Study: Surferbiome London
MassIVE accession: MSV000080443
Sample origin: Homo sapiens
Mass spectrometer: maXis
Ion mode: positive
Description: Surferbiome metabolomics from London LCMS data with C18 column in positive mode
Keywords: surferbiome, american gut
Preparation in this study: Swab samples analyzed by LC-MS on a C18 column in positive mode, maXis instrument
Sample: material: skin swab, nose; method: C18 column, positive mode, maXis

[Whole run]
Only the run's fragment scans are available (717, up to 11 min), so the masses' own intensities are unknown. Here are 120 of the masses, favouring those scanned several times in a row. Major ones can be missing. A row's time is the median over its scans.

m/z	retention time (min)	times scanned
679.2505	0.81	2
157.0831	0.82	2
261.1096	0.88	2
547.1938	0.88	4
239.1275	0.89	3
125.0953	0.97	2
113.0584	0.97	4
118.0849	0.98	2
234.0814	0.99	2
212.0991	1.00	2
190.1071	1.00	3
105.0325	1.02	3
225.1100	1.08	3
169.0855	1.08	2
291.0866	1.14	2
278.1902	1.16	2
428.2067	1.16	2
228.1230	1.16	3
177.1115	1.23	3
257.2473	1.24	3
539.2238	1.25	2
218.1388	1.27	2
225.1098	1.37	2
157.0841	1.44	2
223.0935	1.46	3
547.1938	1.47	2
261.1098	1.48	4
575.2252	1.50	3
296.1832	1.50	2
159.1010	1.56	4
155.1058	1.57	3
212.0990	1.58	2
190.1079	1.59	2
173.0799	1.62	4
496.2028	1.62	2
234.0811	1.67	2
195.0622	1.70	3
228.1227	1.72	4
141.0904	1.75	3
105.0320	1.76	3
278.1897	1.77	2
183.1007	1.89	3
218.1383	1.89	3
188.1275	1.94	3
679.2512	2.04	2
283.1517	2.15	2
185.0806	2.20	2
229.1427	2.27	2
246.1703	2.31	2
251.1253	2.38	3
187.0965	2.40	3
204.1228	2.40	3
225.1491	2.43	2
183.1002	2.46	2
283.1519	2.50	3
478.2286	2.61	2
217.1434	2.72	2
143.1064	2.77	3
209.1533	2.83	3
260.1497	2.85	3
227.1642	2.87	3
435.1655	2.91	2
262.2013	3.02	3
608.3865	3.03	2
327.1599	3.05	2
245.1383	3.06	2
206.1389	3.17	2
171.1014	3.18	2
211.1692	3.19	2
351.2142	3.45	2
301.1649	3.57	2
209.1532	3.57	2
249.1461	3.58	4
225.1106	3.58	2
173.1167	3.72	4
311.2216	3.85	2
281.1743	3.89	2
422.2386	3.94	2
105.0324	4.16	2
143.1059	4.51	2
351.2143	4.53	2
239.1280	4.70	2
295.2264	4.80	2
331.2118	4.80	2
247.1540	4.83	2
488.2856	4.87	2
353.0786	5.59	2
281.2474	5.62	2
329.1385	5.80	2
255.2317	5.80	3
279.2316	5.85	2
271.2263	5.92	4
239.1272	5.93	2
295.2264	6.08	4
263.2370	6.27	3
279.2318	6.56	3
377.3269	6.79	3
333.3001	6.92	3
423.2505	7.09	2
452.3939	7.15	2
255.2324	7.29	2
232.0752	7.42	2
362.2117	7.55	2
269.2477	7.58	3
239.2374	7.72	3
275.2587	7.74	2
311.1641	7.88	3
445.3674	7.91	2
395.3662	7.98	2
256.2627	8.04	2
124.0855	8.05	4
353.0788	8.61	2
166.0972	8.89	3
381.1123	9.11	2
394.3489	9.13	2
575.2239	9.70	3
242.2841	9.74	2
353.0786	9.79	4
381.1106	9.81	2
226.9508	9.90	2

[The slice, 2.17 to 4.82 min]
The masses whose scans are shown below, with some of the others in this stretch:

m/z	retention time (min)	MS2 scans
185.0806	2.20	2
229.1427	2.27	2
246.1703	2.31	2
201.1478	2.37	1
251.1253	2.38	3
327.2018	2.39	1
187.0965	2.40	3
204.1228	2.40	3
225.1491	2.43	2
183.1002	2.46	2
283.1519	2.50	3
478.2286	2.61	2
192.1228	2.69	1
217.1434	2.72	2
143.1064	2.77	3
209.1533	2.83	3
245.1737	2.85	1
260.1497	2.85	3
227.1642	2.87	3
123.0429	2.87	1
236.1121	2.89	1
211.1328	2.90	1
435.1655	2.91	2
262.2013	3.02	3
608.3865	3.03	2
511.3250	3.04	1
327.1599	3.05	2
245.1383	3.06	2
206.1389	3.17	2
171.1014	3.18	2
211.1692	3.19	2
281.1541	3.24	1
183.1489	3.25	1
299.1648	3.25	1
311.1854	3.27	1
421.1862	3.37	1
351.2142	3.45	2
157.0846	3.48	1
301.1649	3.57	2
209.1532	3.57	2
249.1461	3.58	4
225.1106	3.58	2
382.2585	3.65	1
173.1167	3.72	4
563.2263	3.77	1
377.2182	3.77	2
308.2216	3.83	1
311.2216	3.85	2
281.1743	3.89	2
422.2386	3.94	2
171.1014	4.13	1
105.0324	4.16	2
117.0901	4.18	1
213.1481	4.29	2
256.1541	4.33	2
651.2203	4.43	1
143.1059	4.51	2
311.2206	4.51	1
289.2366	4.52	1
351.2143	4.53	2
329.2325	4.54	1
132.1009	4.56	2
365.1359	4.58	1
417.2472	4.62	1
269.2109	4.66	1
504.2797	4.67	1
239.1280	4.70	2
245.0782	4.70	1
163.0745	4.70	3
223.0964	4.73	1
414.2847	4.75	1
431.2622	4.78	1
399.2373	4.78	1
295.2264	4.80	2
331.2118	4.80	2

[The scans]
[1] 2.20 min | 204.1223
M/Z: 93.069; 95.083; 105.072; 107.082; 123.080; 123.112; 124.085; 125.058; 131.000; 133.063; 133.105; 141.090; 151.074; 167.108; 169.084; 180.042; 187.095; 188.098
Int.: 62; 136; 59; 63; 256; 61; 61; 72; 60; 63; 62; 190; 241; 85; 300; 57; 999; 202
Ion C9H18NO4+, likely [M+NH4]+ of C9H14O4; structure open. A better scan would help confirm this. Confidence 0.91.
Peaks: 93.069 = C7H9+; 123.080 = C8H11O+; 125.058 = C7H9O2+; 141.090 = C8H13O2+; 151.074 = C9H11O2+; 187.095 = C9H15O4+

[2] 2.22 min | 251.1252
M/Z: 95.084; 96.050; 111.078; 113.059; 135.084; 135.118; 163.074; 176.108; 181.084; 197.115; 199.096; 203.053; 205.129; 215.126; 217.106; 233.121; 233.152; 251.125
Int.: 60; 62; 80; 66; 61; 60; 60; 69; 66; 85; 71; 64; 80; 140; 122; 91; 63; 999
Tentatively the lipid FA 12:2;O2 (C12H20O4, [M+Na]+).

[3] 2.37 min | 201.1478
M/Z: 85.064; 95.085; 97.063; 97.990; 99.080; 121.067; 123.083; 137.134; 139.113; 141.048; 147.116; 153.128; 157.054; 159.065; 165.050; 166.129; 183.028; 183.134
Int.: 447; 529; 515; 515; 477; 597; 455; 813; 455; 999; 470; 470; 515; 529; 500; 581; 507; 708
Tentative composition C11H21O3+. A better scan would help confirm this. Much of the strong signal is not assigned to this ion.

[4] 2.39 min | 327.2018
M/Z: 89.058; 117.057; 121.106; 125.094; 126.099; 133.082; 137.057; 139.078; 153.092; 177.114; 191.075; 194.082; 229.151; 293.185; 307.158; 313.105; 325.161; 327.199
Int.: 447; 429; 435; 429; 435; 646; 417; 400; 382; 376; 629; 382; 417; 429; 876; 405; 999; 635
Tentative composition C14H31O8+. A better scan would help confirm this. Much of the strong signal is not assigned to this ion.

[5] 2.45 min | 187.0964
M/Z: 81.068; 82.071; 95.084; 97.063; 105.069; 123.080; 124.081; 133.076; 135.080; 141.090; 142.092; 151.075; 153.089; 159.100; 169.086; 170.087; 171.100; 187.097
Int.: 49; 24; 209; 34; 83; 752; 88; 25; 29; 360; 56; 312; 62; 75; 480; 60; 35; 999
This mass peaks at the same time as that of scan 1, and the two masses fit one molecule, C9H14O4, as [M+NH4]+ there and [M+H]+ here. The ion is then C9H15O4+.
Peaks: 105.069 = C8H9+; 123.080 = C8H11O+; 141.090 = C8H13O2+; 151.075 = C9H11O2+; 159.100 = C8H15O3+; 169.086 = C9H13O3+; 187.097 = C9H15O4+ (precursor)

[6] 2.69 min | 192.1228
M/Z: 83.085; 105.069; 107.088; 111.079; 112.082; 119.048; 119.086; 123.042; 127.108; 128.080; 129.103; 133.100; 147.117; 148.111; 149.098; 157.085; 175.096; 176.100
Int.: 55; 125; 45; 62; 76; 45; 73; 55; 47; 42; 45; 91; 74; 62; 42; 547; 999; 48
The ion is C8H18NO4+. Confidence 0.98.
Possible structures for C8H14O4 [M+NH4]+ (probability): Suberic acid, O=C(O)CCCCCCC(=O)O, p=0.24; none of these, p=0.76
Peaks: 83.085 = C6H11+; 111.079 = C7H11O+; 157.085 = C8H13O3+; 175.096 = C8H15O4+

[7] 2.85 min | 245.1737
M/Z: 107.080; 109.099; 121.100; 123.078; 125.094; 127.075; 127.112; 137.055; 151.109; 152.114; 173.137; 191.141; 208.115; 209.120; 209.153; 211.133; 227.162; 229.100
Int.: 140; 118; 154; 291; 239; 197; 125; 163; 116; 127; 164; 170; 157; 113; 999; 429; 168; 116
Tentative composition C13H25O4+. This ion alone may not settle the call.

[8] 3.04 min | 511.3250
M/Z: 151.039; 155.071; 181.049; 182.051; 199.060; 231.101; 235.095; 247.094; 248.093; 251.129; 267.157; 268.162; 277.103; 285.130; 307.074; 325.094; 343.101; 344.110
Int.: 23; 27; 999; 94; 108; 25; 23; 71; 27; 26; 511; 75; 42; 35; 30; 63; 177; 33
The ion is C26H48NaO8+. A better scan would help confirm this. Confidence 0.94.
Peaks: 181.049 = C9H9O4+; 199.060 = C9H11O5+

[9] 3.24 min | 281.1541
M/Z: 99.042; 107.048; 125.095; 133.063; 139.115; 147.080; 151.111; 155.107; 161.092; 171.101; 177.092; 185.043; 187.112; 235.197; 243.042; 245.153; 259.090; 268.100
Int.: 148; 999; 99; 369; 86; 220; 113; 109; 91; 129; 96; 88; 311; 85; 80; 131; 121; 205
The ion is C19H21O2+. Confidence 0.94.
Peaks: 107.048 = C7H7O+; 125.095 = C8H13O+; 147.080 = C10H11O+; 151.111 = C10H15O+; 155.107 = C9H15O2+; 187.112 = C13H15O+

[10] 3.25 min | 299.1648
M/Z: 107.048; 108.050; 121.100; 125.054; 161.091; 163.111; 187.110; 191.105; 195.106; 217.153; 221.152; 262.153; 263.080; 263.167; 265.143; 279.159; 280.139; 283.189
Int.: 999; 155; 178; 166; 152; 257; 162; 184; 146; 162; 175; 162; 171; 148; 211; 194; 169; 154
The ion is C19H23O3+. Much of the strong signal is not assigned to this ion.

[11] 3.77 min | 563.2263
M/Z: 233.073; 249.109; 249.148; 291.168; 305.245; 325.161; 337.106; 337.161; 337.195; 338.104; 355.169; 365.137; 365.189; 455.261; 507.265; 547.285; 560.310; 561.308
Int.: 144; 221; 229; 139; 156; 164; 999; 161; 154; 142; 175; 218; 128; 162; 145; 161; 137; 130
Tentative composition C30H36NaO9+. Confidence 0.54.
Peaks: 249.109 = C12H18NaO4+; 249.148 = C15H21O3+; 325.161 = C15H26NaO6+; 337.106 = C20H17O5+; 337.161 = C16H26NaO6+; 337.195 = C26H25+; 355.169 = C25H23O2+; 365.137 = C22H21O5+; 365.189 = C27H25O+

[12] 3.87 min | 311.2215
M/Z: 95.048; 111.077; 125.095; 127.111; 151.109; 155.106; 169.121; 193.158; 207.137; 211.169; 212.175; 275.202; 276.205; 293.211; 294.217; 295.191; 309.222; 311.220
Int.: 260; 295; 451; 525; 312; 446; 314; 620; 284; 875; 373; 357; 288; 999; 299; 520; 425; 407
The ion is C18H31O4+. Confidence 0.99.
Peaks: 125.095 = C8H13O+; 127.111 = C8H15O+; 155.106 = C9H15O2+; 169.121 = C10H17O2+; 193.158 = C13H21O+; 207.137 = C13H19O2+; 211.169 = C13H23O2+; 293.211 = C18H29O3+; 294.217 = C18H30O3+•; 295.191 = C17H27O4+; 311.220 = C18H31O4+ (precursor)

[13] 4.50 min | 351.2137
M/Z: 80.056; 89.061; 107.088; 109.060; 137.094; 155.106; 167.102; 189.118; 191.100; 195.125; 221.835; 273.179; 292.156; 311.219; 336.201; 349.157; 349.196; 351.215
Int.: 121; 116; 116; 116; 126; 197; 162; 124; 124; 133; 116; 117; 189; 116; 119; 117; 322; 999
Tentative composition C18H32NaO5+. This ion alone may not settle the call.

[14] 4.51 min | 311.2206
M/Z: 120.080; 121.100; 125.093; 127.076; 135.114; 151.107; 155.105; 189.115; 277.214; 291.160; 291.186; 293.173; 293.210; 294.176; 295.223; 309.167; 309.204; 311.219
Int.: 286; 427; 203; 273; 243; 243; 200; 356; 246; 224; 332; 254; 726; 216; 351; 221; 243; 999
Fragments with one fitting formula: 121.100 C9H13+, 120.080 C8H10N+.

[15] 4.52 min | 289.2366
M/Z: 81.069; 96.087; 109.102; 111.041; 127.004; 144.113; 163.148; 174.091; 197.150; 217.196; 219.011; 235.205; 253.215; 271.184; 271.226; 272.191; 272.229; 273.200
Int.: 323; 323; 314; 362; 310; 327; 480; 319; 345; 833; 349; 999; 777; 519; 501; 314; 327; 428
Tentative composition C16H33O4+. Much of the strong signal is not assigned to this ion.

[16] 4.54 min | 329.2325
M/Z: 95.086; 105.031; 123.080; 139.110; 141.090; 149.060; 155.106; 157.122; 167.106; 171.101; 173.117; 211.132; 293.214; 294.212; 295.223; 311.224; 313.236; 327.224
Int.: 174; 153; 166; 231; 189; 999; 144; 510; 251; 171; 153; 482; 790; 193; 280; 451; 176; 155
The ion is C18H33O5+.

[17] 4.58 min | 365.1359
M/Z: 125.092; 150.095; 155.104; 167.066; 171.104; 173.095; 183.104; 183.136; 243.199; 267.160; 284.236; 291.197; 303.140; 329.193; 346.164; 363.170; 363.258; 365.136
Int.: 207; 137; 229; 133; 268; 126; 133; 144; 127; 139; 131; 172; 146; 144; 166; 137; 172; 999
Tentative composition C20H22NaO5+. A better scan would help confirm this. Much of the strong signal is not assigned to this ion.

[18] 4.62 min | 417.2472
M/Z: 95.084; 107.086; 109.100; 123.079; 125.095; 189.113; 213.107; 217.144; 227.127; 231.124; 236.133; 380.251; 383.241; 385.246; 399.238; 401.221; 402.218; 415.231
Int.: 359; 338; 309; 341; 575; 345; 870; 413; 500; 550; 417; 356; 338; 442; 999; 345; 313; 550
Fragments with one fitting formula: 109.100 C8H13+.

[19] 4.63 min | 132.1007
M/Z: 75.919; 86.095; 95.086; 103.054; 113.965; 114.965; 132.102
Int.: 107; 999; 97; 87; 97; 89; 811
Losses from the precursor: CH2O2 to 86.095.

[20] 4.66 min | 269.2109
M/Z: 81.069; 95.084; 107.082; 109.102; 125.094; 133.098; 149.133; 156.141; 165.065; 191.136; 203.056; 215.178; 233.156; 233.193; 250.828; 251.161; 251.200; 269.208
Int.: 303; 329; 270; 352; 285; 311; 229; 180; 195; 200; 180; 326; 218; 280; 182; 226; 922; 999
The ion is C16H29O3+.

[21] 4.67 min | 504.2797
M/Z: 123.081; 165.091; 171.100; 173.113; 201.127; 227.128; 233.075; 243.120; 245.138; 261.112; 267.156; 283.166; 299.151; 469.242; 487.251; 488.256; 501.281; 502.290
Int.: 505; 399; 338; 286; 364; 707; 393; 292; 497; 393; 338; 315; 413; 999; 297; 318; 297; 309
Losses from the precursor: NH3 to 487.251, H2O + NH3 to 469.242.

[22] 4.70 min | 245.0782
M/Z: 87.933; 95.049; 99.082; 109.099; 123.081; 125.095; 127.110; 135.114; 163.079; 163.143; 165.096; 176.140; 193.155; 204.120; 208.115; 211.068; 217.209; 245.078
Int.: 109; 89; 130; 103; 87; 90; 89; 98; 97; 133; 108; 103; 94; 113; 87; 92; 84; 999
Tentative composition C12H14NaO4+. A better scan would help confirm this.

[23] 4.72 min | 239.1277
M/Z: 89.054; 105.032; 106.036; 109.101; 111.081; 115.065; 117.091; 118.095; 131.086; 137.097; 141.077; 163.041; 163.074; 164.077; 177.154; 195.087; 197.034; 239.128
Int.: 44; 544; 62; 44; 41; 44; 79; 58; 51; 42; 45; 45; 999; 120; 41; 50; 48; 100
Ion C13H19O4+, likely [M+H]+ of C13H18O4; structure open. A better scan would help confirm this. Confidence 0.86.
Possible structures for C13H18O4 [M+H]+ (probability): 1-(2-hydroxypropoxy)propan-2-yl benzoate, CC(O)COCC(C)OC(=O)c1ccccc1, p=0.31; 1-(1-hydroxypropan-2-yloxy)propan-2-yl benzoate, CC(CO)OCC(C)OC(=O)c1ccccc1, p=0.08; none of these, p=0.61
Peaks: 105.032 = C7H5O+; 109.101 = C8H13+; 111.081 = C7H11O+; 117.091 = C6H13O2+; 131.086 = C10H11+; 163.074 = C10H11O2+; 239.128 = C13H19O4+ (precursor)

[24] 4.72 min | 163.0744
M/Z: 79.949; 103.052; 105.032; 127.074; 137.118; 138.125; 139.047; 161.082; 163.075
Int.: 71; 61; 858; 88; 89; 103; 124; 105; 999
The ion is C10H11O2+. A better scan would help confirm this. Much of the strong signal is not assigned to this ion.

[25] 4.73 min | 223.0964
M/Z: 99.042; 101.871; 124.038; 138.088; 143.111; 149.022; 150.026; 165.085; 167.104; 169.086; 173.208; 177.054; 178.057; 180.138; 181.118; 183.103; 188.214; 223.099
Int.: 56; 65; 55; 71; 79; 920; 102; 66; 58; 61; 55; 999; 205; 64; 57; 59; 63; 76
[M+H]+ of C12H14O4, probably Diethyl phthalate, CCOC(=O)c1ccccc1C(=O)OCC. A better scan would help confirm this. Confidence 0.80.
Possible structures for C12H14O4 [M+H]+ (probability): Diethyl phthalate, CCOC(=O)c1ccccc1C(=O)OCC, p=0.80; none of these, p=0.20
Peaks: 149.022 = C8H5O3+; 169.086 = C9H13O3+; 177.054 = C10H9O3+

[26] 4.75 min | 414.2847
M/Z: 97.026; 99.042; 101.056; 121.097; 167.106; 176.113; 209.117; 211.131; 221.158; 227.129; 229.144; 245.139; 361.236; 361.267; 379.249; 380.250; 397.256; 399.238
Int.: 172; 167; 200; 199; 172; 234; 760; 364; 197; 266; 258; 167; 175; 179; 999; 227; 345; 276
Tentative composition C22H40NO6+.

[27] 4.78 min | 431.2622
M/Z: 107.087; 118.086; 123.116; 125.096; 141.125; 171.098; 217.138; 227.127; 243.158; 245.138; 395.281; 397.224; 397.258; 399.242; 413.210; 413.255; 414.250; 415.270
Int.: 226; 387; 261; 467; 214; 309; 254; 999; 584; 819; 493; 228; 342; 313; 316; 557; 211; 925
Fragments with one fitting formula: 125.096 C8H13O+, 123.116 C9H15+, 118.086 C5H12NO2+.

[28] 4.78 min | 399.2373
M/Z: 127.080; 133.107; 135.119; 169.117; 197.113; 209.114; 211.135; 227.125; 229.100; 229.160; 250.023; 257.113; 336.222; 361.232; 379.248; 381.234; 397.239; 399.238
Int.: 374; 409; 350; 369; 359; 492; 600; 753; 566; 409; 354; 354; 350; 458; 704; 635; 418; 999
Tentative composition C21H35O7+. A better scan would help confirm this. Much of the strong signal is not assigned to this ion.

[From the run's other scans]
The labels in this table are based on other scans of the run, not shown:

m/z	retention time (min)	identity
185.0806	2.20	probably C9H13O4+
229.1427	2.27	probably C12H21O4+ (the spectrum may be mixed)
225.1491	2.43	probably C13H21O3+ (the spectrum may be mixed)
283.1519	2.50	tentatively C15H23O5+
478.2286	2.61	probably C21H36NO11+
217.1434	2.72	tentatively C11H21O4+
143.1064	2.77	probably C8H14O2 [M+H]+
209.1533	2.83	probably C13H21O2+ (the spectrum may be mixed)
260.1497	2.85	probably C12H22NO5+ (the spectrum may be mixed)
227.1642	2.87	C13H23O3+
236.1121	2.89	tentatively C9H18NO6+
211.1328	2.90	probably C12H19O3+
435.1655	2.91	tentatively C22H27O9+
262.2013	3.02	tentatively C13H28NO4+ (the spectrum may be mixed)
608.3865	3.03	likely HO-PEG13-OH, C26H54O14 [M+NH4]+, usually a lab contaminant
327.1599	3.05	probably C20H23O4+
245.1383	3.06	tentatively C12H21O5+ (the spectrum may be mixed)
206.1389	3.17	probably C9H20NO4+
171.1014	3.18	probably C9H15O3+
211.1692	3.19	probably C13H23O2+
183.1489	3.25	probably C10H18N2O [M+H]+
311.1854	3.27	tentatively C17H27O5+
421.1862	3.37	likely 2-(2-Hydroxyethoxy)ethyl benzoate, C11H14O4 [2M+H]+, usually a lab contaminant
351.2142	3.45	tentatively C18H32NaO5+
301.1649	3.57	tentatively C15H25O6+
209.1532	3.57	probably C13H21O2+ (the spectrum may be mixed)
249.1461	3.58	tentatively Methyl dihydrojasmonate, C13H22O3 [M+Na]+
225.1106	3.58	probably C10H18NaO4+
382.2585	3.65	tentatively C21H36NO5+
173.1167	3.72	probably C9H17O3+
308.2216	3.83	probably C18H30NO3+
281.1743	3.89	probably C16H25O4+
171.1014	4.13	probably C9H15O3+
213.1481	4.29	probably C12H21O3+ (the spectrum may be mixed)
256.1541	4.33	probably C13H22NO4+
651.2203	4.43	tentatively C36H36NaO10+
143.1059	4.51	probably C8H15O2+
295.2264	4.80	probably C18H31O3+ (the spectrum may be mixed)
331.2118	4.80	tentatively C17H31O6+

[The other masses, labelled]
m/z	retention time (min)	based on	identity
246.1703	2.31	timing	probably [M+NH4]+ of the molecule that gives 251.1253 (tentatively FA 12:2;O2)
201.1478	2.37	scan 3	tentatively C11H21O3+ (the spectrum may be mixed)
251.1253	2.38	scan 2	tentatively FA 12:2;O2, C12H20O4 [M+Na]+
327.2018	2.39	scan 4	tentatively C14H31O8+ (the spectrum may be mixed)
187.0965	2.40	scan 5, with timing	probably [M+H]+ of the molecule that gives 204.1228 (C9H14O4)
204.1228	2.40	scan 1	probably C9H14O4 [M+NH4]+
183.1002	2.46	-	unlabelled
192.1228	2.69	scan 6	C8H18NO4+
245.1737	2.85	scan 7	tentatively C13H25O4+
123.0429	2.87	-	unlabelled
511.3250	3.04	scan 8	probably C26H48NaO8+
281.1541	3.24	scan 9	C19H21O2+
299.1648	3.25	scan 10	probably C19H23O3+ (the spectrum may be mixed)
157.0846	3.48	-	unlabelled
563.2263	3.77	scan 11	tentatively C30H36NaO9+
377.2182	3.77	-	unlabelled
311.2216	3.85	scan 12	C18H31O4+
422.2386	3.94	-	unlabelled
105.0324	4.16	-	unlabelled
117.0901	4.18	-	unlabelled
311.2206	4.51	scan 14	unlabelled
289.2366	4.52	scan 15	tentatively C16H33O4+ (the spectrum may be mixed)
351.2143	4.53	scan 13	tentatively C18H32NaO5+
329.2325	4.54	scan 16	probably C18H33O5+
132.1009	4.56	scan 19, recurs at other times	unlabelled (perhaps background, or a peak's tail)
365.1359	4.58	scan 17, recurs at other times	tentatively C20H22NaO5+ (the spectrum may be mixed) (perhaps background, or a peak's tail)
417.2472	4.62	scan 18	unlabelled
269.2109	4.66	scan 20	probably C16H29O3+
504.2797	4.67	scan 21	unlabelled
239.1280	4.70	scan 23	probably C13H18O4 [M+H]+
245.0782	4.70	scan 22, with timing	probably [M+Na]+ of the molecule that gives 223.0964 (likely Diethyl phthalate), usually a lab contaminant
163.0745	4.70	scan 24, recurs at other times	probably C10H11O2+ (the spectrum may be mixed) (perhaps background, or a peak's tail)
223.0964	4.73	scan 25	likely Diethyl phthalate, C12H14O4 [M+H]+, usually a lab contaminant
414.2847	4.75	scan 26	tentatively C22H40NO6+
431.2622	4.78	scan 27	unlabelled
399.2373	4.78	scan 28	tentatively C21H35O7+ (the spectrum may be mixed)

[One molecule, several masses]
- At 2.38 min, 2 masses probably come from one molecule, tentatively FA 12:2;O2 (C12H20O4): 251.1253 [M+Na]+ and 246.1703 [M+NH4]+.
- At 2.40 min, 2 masses probably come from one molecule, C9H14O4: 204.1228 [M+NH4]+ and 187.0965 [M+H]+.
- At 4.73 min, 2 masses probably come from one molecule, likely Diethyl phthalate (C12H14O4), usually a lab contaminant: 223.0964 [M+H]+ and 245.0782 [M+Na]+.